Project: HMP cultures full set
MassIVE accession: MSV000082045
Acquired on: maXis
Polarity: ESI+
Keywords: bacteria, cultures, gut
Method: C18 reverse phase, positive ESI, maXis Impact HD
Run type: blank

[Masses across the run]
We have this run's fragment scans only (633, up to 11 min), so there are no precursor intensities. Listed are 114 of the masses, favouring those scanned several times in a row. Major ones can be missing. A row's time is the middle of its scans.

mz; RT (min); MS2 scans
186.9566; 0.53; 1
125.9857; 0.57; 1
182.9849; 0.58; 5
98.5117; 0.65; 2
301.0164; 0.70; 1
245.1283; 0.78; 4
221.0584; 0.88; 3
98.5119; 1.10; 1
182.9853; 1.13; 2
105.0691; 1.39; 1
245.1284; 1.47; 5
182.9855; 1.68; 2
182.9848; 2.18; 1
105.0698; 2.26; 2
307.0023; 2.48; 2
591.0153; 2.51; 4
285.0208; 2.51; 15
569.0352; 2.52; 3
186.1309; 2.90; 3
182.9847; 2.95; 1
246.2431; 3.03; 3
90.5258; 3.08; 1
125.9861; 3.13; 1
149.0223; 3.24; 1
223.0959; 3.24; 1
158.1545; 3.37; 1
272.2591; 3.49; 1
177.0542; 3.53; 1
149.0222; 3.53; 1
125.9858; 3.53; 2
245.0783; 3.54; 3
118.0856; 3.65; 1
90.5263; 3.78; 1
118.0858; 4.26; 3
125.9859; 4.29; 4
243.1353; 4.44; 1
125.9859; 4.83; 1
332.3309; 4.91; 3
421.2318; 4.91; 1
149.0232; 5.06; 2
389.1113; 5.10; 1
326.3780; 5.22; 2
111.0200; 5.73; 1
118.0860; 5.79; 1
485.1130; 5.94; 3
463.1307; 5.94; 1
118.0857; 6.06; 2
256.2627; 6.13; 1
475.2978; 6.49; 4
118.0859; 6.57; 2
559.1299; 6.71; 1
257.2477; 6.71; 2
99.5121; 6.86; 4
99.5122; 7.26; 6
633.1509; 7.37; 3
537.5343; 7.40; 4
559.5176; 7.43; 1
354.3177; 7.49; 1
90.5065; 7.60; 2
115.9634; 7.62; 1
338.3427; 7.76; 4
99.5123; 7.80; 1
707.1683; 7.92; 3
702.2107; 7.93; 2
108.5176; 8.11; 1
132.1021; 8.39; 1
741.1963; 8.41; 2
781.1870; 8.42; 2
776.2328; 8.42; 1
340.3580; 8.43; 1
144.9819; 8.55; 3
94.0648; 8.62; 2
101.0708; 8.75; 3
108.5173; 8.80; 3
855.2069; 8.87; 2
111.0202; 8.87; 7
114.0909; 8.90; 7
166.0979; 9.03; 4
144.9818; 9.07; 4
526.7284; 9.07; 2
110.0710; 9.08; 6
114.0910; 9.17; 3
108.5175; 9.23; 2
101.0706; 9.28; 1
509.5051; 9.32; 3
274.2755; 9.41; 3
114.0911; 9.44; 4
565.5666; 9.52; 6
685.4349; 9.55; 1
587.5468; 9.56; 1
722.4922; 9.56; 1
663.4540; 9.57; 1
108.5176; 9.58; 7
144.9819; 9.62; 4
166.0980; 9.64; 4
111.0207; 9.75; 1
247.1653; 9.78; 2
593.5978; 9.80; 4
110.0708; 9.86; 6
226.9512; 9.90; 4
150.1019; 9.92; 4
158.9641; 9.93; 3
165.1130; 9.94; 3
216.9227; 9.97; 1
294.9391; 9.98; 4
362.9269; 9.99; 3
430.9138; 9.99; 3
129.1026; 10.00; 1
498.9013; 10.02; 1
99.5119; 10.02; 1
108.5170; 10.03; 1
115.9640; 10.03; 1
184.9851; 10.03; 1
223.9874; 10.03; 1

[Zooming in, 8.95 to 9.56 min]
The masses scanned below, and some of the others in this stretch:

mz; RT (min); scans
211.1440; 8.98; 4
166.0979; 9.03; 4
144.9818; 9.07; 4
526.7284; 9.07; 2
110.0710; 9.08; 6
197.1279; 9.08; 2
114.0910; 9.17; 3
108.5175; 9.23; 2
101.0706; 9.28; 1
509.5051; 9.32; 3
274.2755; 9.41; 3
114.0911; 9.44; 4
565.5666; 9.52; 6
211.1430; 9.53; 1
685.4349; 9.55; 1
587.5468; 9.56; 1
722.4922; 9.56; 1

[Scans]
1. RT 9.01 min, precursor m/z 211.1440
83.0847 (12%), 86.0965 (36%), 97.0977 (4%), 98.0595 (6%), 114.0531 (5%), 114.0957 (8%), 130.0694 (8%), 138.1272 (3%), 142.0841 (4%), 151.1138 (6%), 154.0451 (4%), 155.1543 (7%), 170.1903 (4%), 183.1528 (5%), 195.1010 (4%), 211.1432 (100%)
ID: Tentatively Cyclo(proline-leucine), CC(C)CC1NC(=O)C2CCCN2C1=O or a related isomer (C11H18N2O2, [M+H]+). Estimated probability 0.61. Likely class: Carboxylic acids and derivatives.
Chance of each structure for C11H18N2O2 [M+H]+:
Cyclo(proline-leucine), CC(C)CC1NC(=O)C2CCCN2C1=O: 0.44
CCCCC1NC(=O)C2CCCN2C1=O: 0.06
other: 0.50
Peak formulas, by exact mass:
211.1432 = C11H19N2O2+ (precursor)
155.1543 = C9H19N2+ loss of C2O2
138.1272 = C9H16N+ loss of C2H3NO2
98.0595 = C5H8NO+
86.0965 = C5H12N+
83.0847 = C6H11+

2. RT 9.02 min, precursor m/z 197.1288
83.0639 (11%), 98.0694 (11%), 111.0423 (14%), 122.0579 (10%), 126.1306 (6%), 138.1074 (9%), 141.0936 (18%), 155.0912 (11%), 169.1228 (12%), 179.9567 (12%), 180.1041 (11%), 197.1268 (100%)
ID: Best ion formula, uncertain: C10H17N2O2+.

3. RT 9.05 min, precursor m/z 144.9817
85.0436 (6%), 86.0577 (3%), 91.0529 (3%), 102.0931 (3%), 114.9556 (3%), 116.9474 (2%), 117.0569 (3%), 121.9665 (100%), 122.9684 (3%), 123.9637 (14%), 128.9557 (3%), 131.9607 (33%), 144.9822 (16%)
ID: Reads as inorganic or metal-containing ion. Estimated probability 0.80.

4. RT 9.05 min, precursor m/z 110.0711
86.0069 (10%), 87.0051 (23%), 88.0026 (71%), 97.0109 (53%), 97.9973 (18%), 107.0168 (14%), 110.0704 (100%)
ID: Best ion formula, uncertain: C5H8N3+.

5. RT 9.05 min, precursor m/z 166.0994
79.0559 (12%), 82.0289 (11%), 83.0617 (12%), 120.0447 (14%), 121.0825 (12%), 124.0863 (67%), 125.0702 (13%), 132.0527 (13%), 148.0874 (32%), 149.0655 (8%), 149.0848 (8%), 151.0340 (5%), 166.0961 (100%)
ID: Precursor loses H2O to 148.0874. By mass alone: 82.0289 C4H4NO+.

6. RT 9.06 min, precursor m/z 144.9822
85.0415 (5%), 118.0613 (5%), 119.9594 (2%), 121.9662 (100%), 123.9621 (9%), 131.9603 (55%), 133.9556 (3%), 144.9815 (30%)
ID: Reads as inorganic or metal-containing ion. Estimated probability 0.80.

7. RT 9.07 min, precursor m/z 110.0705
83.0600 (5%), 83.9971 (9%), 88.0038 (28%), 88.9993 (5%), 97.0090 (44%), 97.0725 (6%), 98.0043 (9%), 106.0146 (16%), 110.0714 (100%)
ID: Likely formula C5H7N3 ([M+H]+, ion C5H8N3+).

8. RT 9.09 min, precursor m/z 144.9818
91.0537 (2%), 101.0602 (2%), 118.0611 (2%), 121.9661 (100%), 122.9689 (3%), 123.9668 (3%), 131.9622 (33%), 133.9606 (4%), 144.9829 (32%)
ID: Reads as inorganic or metal-containing ion. Estimated probability 0.80.

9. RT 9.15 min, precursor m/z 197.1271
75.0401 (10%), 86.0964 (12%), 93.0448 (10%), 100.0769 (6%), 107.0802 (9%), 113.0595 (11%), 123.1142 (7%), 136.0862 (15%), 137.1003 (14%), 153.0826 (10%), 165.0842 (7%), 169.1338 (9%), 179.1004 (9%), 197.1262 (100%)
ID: Composition C10H17N2O2+; not identified further. This scan alone may not settle the call.

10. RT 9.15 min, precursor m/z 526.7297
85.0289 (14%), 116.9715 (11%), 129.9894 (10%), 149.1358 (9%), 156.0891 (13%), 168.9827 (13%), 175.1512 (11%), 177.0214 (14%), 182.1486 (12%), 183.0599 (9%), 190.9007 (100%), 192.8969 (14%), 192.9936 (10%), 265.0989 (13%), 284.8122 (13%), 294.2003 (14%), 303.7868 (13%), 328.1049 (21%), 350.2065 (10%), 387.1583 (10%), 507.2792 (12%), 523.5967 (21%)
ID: Reads as inorganic or metal-containing ion. This scan alone may not settle the call. Estimated probability 0.63.

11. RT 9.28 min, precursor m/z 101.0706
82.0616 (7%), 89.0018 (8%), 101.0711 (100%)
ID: Best ion formula, uncertain: C4H9N2O+. This scan alone may not settle the call.

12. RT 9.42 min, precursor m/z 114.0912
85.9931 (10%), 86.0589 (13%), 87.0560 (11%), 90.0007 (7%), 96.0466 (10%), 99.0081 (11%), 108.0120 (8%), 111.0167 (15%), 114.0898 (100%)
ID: Likely formula C6H11NO ([M+H]+, ion C6H12NO+).

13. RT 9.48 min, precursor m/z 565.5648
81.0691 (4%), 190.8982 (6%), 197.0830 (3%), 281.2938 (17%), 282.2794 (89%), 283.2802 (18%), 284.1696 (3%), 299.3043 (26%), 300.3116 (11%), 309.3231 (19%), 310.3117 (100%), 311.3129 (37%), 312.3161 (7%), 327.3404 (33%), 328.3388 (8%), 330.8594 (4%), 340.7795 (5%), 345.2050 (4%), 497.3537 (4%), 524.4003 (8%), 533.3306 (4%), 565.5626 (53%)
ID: [M+H]+ of C36H72N2O2; probably N-[2-(hexadecanoylamino)ethyl]octadecanamide, CCCCCCCCCCCCCCCCCC(=O)NCCNC(=O)CCCCCCCCCCCCCCC or a near isomer. This scan alone may not settle the call. Estimated probability 0.73.
Peak formulas, by exact mass:
565.5626 = C36H73N2O2+ (precursor)
310.3117 = C20H40NO+
309.3231 = C20H41N2+
299.3043 = C18H39N2O+
282.2794 = C18H36NO+
281.2938 = C18H37N2+

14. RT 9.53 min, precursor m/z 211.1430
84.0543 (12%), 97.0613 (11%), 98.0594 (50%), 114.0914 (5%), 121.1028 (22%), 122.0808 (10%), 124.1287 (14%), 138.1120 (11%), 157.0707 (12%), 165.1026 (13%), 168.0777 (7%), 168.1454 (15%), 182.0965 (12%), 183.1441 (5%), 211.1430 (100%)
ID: Composition C11H19N2O2+; not identified further. This scan alone may not settle the call.

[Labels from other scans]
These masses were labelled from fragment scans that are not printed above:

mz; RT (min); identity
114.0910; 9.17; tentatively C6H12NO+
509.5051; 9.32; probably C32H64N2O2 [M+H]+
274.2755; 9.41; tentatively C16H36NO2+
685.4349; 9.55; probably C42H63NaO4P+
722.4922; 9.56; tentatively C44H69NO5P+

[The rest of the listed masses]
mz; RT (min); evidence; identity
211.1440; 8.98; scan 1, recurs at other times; tentatively Cyclo(proline-leucine) or an isomer, C11H18N2O2 [M+H]+ (perhaps background, or a peak's tail)
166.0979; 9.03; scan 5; unlabelled
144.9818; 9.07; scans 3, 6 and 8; probably an inorganic or metal-containing ion
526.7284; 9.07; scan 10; probably an inorganic or metal-containing ion
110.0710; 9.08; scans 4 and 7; probably C5H7N3 [M+H]+
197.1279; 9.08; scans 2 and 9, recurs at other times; tentatively C10H17N2O2+ (perhaps background, or a peak's tail)
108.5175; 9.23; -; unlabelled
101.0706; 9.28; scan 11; tentatively C4H9N2O+
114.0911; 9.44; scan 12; probably C6H11NO [M+H]+
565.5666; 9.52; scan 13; likely N-[2-(hexadecanoylamino)ethyl]octadecanamide or an isomer, C36H72N2O2 [M+H]+, usually a lab contaminant
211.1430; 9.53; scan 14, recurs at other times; probably C11H19N2O2+ (perhaps background, or a peak's tail)
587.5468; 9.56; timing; probably [M+Na]+ of the molecule that gives 565.5666 (likely N-[2-(hexadecanoylamino)ethyl]octadecanamide or an isomer), usually a lab contaminant

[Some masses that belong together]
- At 9.52 min, 2 masses probably come from one molecule, likely N-[2-(hexadecanoylamino)ethyl]octadecanamide or an isomer (C36H72N2O2), usually a lab contaminant: 565.5666 [M+H]+ and 587.5468 [M+Na]+.